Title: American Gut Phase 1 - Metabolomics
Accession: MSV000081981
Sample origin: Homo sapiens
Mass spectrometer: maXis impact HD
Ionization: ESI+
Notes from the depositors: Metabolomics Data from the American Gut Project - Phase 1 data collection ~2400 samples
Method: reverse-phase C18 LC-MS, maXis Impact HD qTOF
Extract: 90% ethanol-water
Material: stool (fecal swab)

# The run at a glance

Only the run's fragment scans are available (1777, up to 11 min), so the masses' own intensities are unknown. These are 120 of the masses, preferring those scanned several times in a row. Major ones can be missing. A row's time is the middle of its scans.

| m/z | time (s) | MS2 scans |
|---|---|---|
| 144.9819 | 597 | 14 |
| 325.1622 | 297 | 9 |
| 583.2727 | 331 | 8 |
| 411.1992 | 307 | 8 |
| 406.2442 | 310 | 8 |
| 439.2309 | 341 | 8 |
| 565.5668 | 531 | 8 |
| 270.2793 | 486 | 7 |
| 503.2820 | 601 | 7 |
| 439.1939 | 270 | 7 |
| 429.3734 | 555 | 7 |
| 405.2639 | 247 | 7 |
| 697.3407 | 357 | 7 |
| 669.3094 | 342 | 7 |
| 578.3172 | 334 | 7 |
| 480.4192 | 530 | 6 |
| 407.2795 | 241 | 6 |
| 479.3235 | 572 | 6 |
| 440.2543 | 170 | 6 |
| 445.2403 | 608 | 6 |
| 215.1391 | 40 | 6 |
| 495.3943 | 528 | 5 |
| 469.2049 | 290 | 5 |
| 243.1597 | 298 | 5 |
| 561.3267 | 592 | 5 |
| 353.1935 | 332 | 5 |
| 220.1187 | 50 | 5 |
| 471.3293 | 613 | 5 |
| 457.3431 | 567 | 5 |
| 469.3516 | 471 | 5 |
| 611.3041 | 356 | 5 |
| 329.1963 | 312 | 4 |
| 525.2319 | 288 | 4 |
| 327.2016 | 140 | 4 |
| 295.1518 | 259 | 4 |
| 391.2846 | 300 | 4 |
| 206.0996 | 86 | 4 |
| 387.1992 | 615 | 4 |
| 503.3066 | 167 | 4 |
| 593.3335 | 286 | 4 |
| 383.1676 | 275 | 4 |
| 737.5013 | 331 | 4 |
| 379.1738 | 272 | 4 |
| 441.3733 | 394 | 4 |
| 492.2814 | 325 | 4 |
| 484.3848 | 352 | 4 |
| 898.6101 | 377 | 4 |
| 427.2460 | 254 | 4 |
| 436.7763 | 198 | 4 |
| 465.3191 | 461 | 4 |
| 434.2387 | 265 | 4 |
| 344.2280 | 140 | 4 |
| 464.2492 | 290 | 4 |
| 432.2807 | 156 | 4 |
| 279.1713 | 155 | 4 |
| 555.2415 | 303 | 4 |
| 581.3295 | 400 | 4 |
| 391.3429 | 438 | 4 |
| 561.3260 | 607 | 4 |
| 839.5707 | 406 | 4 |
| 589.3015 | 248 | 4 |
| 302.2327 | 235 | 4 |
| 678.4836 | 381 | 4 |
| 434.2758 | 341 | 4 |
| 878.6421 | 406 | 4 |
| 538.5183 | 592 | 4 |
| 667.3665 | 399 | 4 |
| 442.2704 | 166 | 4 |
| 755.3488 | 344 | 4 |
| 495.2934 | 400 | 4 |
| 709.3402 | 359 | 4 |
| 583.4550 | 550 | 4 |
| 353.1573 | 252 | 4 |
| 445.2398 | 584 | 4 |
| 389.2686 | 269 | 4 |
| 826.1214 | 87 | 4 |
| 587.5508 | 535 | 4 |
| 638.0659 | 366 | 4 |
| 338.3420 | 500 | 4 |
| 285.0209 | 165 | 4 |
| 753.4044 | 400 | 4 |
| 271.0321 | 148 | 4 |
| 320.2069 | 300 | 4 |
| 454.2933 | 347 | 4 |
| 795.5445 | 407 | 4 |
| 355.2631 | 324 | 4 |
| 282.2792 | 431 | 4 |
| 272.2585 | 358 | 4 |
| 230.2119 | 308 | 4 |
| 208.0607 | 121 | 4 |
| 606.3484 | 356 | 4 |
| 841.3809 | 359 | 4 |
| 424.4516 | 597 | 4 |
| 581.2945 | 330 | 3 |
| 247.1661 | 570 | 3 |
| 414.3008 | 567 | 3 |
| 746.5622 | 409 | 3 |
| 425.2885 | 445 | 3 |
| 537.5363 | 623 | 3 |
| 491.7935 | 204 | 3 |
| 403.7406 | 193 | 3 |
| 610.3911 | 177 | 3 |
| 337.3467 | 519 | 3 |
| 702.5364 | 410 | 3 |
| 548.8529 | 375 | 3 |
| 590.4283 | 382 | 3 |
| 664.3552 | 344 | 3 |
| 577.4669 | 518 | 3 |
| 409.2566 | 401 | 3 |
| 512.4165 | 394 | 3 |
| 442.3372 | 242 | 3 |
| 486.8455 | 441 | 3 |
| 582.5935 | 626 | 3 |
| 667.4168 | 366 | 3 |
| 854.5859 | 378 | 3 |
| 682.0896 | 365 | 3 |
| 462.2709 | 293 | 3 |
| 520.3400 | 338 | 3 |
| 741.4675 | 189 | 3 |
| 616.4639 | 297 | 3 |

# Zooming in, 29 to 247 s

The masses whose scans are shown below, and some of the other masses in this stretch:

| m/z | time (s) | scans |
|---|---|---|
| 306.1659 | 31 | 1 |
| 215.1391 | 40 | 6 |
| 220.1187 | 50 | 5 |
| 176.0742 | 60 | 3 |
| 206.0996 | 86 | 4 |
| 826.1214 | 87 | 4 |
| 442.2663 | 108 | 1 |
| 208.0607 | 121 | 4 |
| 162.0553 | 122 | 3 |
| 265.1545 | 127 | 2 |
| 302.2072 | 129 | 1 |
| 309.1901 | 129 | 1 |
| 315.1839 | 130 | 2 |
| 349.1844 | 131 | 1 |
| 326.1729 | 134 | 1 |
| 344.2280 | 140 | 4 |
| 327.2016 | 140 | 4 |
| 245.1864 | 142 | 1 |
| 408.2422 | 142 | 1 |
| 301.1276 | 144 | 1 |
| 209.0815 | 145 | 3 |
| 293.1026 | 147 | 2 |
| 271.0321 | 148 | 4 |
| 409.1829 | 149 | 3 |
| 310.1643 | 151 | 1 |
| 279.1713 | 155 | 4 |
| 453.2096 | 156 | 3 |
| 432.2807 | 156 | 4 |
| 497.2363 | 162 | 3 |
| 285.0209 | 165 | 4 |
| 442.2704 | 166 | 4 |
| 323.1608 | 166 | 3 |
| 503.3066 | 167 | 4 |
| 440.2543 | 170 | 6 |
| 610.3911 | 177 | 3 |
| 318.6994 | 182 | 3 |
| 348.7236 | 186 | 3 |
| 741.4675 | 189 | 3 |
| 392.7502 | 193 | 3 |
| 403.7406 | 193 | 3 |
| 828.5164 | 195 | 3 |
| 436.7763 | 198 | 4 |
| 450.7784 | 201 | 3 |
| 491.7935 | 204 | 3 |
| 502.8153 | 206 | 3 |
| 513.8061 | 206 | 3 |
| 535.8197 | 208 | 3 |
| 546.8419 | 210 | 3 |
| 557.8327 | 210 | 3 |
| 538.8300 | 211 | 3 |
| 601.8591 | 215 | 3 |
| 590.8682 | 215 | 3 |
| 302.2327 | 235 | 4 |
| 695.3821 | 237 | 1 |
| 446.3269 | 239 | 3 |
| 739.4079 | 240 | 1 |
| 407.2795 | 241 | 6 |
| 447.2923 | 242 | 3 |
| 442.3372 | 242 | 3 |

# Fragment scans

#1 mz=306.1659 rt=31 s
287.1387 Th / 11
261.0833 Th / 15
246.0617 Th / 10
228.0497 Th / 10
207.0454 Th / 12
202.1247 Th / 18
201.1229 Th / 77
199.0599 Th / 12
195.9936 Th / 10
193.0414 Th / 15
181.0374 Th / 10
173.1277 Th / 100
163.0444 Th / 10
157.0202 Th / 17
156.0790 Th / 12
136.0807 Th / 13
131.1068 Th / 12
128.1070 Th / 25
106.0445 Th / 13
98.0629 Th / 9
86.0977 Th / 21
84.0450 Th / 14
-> Candidate ion formulas, none certain: C12H24N3O6+, score 0.56. If right, neutral C12H23N3O6, [M+H]+. Under C12H24N3O6+: fragment formulas: 201.1229 C9H17N2O3+, 199.0599 C9H11O5+, 173.1277 C8H17N2O2+, 131.1068 C7H15O2+, 128.1070 C7H14NO+, 84.0450 C4H6NO+. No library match.

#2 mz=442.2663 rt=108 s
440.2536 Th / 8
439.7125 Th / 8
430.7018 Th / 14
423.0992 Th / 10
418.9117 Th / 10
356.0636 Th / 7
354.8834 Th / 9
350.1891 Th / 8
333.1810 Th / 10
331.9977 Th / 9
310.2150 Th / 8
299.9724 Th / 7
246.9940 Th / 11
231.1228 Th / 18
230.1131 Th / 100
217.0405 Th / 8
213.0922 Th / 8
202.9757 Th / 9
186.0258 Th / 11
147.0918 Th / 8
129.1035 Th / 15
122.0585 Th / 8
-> Best ion formula, uncertain: C20H36N5O6+. The call may need more than this one scan. Estimated probability 0.61.
Peaks: m/z 129.1035 C6H13N2O+; m/z 147.0918 C9H11N2+; m/z 213.0922 C14H13O2+; m/z 230.1131 C9H16N3O4+; m/z 231.1228 C11H19O5+; m/z 333.1810 C18H25N2O4+

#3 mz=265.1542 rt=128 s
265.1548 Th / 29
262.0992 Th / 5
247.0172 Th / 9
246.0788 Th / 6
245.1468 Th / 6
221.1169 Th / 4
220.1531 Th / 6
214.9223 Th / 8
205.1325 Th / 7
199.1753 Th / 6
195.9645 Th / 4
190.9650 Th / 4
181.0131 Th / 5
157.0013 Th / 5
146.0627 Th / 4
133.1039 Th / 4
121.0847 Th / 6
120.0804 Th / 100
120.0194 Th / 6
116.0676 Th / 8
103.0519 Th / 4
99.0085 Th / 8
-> Ion C14H21N2O3+, likely [M+H]+ of C14H20N2O3; structure open. Estimated probability 0.92. Likely class: Carboxylic acids and derivatives.
Peaks: m/z 99.0085 C4H3O3+; m/z 120.0804 C8H10N+; m/z 221.1169 C13H17O3+ loss of CH4N2; m/z 265.1548 C14H21N2O3+ precursor

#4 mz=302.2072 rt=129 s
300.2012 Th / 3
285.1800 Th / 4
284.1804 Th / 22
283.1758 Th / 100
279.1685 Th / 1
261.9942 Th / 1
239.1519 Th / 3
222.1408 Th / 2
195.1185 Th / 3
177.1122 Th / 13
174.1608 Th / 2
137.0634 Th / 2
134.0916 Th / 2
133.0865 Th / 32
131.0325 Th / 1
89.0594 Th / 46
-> Probably not a sample metabolite as such: magnesium adduct ion, MgC16H31O2Na+. Estimated probability 0.53.

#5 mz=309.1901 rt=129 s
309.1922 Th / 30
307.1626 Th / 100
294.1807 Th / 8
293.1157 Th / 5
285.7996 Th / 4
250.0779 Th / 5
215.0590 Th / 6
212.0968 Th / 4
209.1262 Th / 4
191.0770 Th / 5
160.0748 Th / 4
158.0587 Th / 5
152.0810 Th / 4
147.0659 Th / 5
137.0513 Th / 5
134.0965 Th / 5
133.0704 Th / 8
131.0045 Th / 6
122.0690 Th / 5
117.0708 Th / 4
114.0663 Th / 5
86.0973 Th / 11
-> Low-mass fragments fit 86.0973 C5H12N+. No formula scored well. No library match.

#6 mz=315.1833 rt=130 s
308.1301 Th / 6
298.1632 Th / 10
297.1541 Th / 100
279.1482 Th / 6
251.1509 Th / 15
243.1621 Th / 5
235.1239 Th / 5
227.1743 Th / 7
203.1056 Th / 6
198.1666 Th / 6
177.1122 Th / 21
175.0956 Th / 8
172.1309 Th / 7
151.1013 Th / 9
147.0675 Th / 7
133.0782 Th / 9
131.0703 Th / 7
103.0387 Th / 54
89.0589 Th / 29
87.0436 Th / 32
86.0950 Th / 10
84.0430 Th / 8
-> Probably not a sample metabolite as such: magnesium adduct ion, MgC15H31O3S+. Estimated probability 0.50.

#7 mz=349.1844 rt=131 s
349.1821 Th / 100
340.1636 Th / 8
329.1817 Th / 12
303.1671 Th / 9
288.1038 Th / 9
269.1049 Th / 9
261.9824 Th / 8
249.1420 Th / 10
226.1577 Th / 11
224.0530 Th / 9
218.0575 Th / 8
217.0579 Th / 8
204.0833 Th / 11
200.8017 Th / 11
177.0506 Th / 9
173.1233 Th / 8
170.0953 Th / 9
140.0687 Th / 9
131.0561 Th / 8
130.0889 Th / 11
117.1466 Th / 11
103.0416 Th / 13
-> Best ion formula, uncertain: C14H30NaO8+. Another ion of the same compound would help confirm this.

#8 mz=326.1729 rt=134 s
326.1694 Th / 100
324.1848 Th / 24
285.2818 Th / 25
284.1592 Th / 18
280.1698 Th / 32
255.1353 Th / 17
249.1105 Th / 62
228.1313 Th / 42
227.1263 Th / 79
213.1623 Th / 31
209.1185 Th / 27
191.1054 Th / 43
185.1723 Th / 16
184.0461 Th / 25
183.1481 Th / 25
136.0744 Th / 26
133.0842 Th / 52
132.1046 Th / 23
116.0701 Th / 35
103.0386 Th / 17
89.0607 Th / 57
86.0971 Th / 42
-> Low-mass fragments fit 116.0701 C5H10NO2+, 103.0386 C4H7O3+, 89.0607 C4H9O2+, 86.0971 C5H12N+. Commonly read as 89.0607 (polyethylene glycol unit), 86.0971 (leucine or isoleucine immonium), though other structures fit. No formula scored well. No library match.

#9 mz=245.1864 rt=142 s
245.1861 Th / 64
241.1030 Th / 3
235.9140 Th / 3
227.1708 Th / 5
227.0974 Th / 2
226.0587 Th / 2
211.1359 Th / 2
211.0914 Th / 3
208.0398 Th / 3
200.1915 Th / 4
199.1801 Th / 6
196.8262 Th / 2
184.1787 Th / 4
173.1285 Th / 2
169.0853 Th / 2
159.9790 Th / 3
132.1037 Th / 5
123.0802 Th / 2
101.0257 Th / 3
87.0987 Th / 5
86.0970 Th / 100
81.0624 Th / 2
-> Ion C12H25N2O3+, likely [M+H]+ of C12H24N2O3; structure open. Estimated probability 0.84. Likely class: Carboxylic acids and derivatives. A better scan would help confirm this.
Candidates for C12H24N2O3 [M+H]+, with the chance of each: Leucylleucine, CC(C)CC(N)C(=O)NC(CC(C)C)C(=O)O (0.23); H-Leu-Ile-OH, CCC(C)C(NC(=O)C(N)CC(C)C)C(=O)O (0.09); something else (0.68)
Peaks: m/z 86.0970 C5H12N+; m/z 199.1801 C11H23N2O+ loss of CH2O2; m/z 245.1861 C12H25N2O3+ precursor

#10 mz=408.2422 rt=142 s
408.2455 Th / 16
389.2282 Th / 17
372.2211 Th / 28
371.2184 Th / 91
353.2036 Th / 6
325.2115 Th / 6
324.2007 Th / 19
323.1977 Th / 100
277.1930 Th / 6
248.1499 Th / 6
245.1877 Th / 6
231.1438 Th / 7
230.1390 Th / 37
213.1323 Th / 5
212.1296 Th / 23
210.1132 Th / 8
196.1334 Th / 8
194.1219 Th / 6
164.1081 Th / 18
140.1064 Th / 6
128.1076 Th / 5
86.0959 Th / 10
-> Low-mass fragments fit 164.1081 C10H14NO+, 128.1076 C7H14NO+, 86.0959 C5H12N+. No formula scored well. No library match.

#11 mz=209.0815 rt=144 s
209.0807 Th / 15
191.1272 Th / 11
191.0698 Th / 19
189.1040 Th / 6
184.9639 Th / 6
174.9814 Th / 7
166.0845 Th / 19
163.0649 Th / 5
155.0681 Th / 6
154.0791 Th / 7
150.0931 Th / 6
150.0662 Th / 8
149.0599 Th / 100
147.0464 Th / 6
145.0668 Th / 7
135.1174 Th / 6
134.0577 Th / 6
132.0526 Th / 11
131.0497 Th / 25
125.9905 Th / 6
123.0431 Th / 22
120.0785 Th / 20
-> Ion C11H13O4+, likely [M+H]+ of C11H12O4; structure open. Estimated probability 0.83.
Peaks: m/z 131.0497 C9H7O+ loss of C2H6O3; m/z 149.0599 C9H9O2+ loss of C2H4O2; m/z 191.0698 C11H11O3+ loss of H2O; m/z 209.0807 C11H13O4+ precursor

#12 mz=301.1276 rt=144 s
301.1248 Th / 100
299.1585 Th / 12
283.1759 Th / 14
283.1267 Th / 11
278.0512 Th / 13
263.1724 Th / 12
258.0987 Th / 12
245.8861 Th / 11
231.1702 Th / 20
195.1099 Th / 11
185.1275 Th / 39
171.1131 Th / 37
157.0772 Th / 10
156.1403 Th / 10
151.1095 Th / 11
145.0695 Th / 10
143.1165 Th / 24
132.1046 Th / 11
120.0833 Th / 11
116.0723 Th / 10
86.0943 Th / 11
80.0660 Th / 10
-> Best ion formula, uncertain: C12H22NaO7+. Another ion of the same compound would help confirm this. Much of the strong signal is not assigned to this ion.

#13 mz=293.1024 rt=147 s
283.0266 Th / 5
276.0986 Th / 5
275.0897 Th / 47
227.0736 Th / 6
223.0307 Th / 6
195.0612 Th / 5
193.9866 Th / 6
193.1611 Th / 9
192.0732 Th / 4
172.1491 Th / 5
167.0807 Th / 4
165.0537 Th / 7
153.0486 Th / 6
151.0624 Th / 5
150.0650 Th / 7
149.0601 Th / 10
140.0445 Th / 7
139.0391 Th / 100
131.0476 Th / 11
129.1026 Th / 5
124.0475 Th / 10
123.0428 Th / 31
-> Ion C15H17O6+, likely [M+H]+ of C15H16O6; structure open. Estimated probability 0.85.
Candidates for C15H16O6 [M+H]+, with the chance of each: Oc1cc(O)c(CC(O)Cc2ccc(O)c(O)c2)c(O)c1 (0.31); Oc1cc(O)cc(CC(O)Cc2c(O)cc(O)cc2O)c1 (0.13); OC1=CCC(C2Oc3cc(O)cc(O)c3CC2O)C=C1O (0.05); something else (0.51)
Peaks: m/z 139.0391 C7H7O3+; m/z 149.0601 C9H9O2+

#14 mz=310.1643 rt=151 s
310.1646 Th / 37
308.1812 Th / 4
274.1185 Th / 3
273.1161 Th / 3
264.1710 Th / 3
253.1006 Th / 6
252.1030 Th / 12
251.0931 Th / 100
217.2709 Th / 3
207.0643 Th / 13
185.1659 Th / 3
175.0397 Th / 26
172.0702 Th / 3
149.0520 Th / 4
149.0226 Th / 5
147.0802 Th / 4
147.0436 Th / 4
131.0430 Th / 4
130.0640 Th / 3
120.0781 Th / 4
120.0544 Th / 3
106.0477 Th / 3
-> The ion is C16H24NO5+. Estimated probability 0.98. Likely class: Cinnamic acids and derivatives.
Peaks: m/z 147.0802 C10H11O+; m/z 149.0226 C8H5O3+; m/z 207.0643 C11H11O4+; m/z 251.0931 C13H15O5+ loss of C3H9N; m/z 310.1646 C16H24NO5+ precursor

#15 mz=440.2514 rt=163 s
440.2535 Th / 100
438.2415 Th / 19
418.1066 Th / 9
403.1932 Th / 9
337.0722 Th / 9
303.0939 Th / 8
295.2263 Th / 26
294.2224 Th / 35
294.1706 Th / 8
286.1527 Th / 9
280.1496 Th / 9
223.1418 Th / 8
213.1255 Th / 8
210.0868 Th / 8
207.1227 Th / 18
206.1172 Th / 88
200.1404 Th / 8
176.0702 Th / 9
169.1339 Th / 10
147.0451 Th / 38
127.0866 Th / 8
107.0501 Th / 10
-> Ion C25H34N3O4+, likely [M+H]+ of C25H33N3O4; structure open. A better scan would help confirm this. Estimated probability 0.78.
Candidates for C25H33N3O4 [M+H]+, with the chance of each: O=C(C=Cc1ccc(O)cc1)NCCCCNCCCNC(=O)CCc1ccc(O)cc1 (in silico) (0.17); something else (0.83)
Peaks: m/z 107.0501 C7H7O+; m/z 127.0866 C6H11N2O+; m/z 147.0451 C9H7O2+; m/z 169.1339 C9H17N2O+; m/z 176.0702 C10H10NO2+; m/z 200.1404 C9H18N3O2+; m/z 206.1172 C12H16NO2+; m/z 210.0868 C9H12N3O3+; m/z 294.1706 C16H24NO4+; m/z 294.2224 C21H28N+; m/z 440.2535 C25H34N3O4+ precursor

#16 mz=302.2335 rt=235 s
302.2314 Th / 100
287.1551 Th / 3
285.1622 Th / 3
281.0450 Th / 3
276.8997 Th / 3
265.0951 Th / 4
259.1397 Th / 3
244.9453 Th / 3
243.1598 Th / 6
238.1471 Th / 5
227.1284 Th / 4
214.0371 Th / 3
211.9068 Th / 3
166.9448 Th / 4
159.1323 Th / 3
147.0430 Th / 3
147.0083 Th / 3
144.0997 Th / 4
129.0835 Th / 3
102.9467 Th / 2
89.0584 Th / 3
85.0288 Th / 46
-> The ion is C16H32NO4+. Estimated probability 0.91. Likely class: Fatty Acyls.
Peaks: m/z 85.0288 C4H5O2+; m/z 243.1598 C13H23O4+ loss of C3H9N; m/z 302.2314 C16H32NO4+ precursor

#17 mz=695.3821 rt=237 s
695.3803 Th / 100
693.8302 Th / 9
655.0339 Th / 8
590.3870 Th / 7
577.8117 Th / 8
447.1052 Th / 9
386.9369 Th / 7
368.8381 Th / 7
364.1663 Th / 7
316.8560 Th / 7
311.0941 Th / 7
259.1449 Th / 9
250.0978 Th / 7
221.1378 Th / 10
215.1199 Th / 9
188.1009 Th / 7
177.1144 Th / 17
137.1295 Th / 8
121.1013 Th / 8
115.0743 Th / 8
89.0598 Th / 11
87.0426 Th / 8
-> The ion is C31H60NaO15+. Another ion of the same compound would help confirm this.

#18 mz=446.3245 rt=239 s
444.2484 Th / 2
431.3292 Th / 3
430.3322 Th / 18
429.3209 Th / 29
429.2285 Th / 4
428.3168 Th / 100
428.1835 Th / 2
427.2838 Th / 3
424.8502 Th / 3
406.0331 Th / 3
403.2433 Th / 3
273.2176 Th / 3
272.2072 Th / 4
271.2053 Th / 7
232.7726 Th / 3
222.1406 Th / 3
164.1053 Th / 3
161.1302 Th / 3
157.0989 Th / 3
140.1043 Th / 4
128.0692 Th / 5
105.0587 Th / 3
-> The ion is C27H44NO4+. A better scan would help confirm this. Estimated probability 0.96.
Peaks: m/z 271.2053 C19H27O+; m/z 428.3168 C27H42NO3+ loss of H2O

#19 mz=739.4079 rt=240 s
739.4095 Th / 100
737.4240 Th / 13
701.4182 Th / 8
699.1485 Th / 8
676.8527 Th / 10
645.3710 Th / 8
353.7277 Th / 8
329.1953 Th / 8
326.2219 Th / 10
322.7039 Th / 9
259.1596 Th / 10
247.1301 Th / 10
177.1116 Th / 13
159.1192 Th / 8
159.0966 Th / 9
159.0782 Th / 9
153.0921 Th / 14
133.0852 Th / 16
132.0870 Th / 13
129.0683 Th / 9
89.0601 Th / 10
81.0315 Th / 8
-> Ion C33H64NaO16+, likely [M+Na]+ of C33H64O16; structure open. Another ion of the same compound would help confirm this. Estimated probability 0.88.
Peaks: m/z 81.0315 C3H6NaO+; m/z 89.0601 C4H9O2+; m/z 153.0921 C9H13O2+; m/z 177.1116 C8H17O4+; m/z 645.3710 C29H57O15+ loss of C4H7NaO; m/z 739.4095 C33H64NaO16+ precursor

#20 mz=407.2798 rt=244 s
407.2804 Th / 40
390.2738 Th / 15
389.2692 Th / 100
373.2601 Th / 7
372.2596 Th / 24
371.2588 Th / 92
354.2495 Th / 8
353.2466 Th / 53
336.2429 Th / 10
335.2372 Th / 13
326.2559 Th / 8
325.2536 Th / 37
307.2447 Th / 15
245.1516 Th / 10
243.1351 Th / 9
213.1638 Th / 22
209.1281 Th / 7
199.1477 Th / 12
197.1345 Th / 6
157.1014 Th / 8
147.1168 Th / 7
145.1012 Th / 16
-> Level 3: C24H38O5 | [M+H]+ | 3-alpha-7-beta-12-keto or isomer | CC(CCC(=O)O)C1CCC2C3C(O)CC4CC(O)CCC4(C)C3CC(=O)C12C.
Peaks: m/z 145.1012 C11H13+; m/z 147.1168 C11H15+; m/z 157.1014 C12H13+; m/z 199.1477 C15H19+; m/z 213.1638 C16H21+; m/z 325.2536 C23H33O+; m/z 335.2372 C24H31O+; m/z 353.2466 C24H33O2+ loss of 3 H2O; m/z 371.2588 C24H35O3+ loss of 2 H2O; m/z 389.2692 C24H37O4+ loss of H2O; m/z 407.2804 C24H39O5+ precursor

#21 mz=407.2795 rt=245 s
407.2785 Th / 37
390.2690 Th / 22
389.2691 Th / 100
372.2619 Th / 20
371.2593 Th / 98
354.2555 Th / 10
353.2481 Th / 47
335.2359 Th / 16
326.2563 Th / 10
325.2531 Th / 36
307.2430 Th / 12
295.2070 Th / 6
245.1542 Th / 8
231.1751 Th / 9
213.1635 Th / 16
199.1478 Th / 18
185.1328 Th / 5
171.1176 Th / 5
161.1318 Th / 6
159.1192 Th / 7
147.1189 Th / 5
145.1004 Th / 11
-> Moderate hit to 3-alpha-7-beta-12-keto, OC1CC2CC(O)CCC2(C)C2CC(=O)C3(C)C(C(C)CCC(=O)O)CCC3C12; C24H38O5 as [M+H]+. The formula is firmer than the structure. Belongs to Lipids and lipid-like molecules > Steroids and steroid derivatives.
Peaks: m/z 161.1318 C12H17+; m/z 171.1176 C13H15+; m/z 185.1328 C14H17+; m/z 199.1478 C15H19+; m/z 213.1635 C16H21+; m/z 231.1751 C16H23O+; m/z 245.1542 C16H21O2+; m/z 295.2070 C21H27O+; m/z 307.2430 C23H31+; m/z 325.2531 C23H33O+; m/z 335.2359 C24H31O+; m/z 353.2481 C24H33O2+ loss of 3 H2O; m/z 371.2593 C24H35O3+ loss of 2 H2O; m/z 389.2691 C24H37O4+ loss of H2O; m/z 407.2785 C24H39O5+ precursor

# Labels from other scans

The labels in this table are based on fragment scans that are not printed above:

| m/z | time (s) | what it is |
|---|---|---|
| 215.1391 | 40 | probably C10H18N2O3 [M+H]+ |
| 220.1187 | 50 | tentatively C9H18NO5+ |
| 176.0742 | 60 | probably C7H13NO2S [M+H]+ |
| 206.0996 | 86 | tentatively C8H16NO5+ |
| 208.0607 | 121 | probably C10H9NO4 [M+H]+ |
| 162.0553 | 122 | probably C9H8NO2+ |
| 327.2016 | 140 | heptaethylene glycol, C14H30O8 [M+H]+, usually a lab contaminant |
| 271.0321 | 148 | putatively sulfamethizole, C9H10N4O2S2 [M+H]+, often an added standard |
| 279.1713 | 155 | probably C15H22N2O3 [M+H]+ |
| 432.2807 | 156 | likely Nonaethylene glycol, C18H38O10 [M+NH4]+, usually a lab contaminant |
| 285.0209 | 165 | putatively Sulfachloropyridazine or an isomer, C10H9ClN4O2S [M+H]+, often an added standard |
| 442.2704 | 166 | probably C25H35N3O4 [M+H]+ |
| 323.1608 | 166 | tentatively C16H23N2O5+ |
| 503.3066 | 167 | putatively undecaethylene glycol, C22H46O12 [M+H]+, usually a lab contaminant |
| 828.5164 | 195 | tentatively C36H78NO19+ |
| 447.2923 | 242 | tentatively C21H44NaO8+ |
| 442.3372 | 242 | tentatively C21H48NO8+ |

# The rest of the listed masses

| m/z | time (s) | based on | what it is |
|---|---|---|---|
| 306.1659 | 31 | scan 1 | not assigned |
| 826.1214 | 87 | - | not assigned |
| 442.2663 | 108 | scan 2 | tentatively C20H36N5O6+ |
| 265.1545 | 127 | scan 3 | probably C14H20N2O3 [M+H]+ |
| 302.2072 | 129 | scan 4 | probably a magnesium adduct ion |
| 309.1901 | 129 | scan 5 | not assigned |
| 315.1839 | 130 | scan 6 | probably a magnesium adduct ion |
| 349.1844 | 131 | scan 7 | tentatively C14H30NaO8+ |
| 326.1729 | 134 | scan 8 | not assigned |
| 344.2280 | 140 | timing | probably [M+NH4]+ of the molecule that gives 327.2016 (heptaethylene glycol), usually a lab contaminant |
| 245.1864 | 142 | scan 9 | probably C12H24N2O3 [M+H]+ |
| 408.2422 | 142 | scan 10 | not assigned |
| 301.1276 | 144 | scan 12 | tentatively C12H22NaO7+ (the spectrum may be mixed) |
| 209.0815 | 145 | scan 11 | probably C11H12O4 [M+H]+ |
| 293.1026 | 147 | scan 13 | probably C15H16O6 [M+H]+ |
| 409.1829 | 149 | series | probably an ethoxylated polymer, one of a series 44.026 Da apart in neutral mass |
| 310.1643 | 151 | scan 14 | C16H24NO5+ |
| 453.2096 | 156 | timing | probably [M+K]+ of the molecule that gives 432.2807 (likely Nonaethylene glycol), usually a lab contaminant |
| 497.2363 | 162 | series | probably an ethoxylated polymer, one of a series 44.026 Da apart in neutral mass |
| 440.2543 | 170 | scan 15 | probably C25H33N3O4 [M+H]+ |
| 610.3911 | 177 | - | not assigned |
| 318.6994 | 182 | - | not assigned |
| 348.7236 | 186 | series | probably an ethoxylated polymer, one of a series 44.026 Da apart in neutral mass |
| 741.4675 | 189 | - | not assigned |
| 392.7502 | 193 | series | probably an ethoxylated polymer, one of a series 44.026 Da apart in neutral mass |
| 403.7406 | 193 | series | probably an ethoxylated polymer, one of a series 44.026 Da apart in neutral mass |
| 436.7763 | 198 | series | probably an ethoxylated polymer, one of a series 44.026 Da apart in neutral mass |
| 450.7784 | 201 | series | probably an ethoxylated polymer, one of a series 44.026 Da apart in neutral mass |
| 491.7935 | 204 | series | probably an ethoxylated polymer, one of a series 44.026 Da apart in neutral mass |
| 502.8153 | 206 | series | probably an ethoxylated polymer, one of a series 44.026 Da apart in neutral mass |
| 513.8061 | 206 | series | probably an ethoxylated polymer, one of a series 44.026 Da apart in neutral mass |
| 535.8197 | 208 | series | probably an ethoxylated polymer, one of a series 44.026 Da apart in neutral mass |
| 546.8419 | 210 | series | probably an ethoxylated polymer, one of a series 44.026 Da apart in neutral mass |
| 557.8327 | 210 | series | probably an ethoxylated polymer, one of a series 44.026 Da apart in neutral mass |
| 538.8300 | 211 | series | probably an ethoxylated polymer, one of a series 44.026 Da apart in neutral mass |
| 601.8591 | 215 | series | probably an ethoxylated polymer, one of a series 44.026 Da apart in neutral mass |
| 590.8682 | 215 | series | probably an ethoxylated polymer, one of a series 44.026 Da apart in neutral mass |
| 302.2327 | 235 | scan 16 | C16H32NO4+ |
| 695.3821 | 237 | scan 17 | probably C31H60NaO15+ |
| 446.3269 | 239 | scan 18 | probably C27H44NO4+ |
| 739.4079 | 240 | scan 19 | probably C33H64O16 [M+Na]+ |
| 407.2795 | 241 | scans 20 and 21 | tentatively 3-alpha-7-beta-12-keto or an isomer, C24H38O5 [M+H]+ |

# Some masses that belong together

- At 140 s, 2 masses probably come from one molecule, heptaethylene glycol (C14H30O8), usually a lab contaminant: 327.2016 [M+H]+ and 344.2280 [M+NH4]+.
- At 156 s, 2 masses probably come from one molecule, likely Nonaethylene glycol (C18H38O10), usually a lab contaminant: 432.2807 [M+NH4]+ and 453.2096 [M+K]+.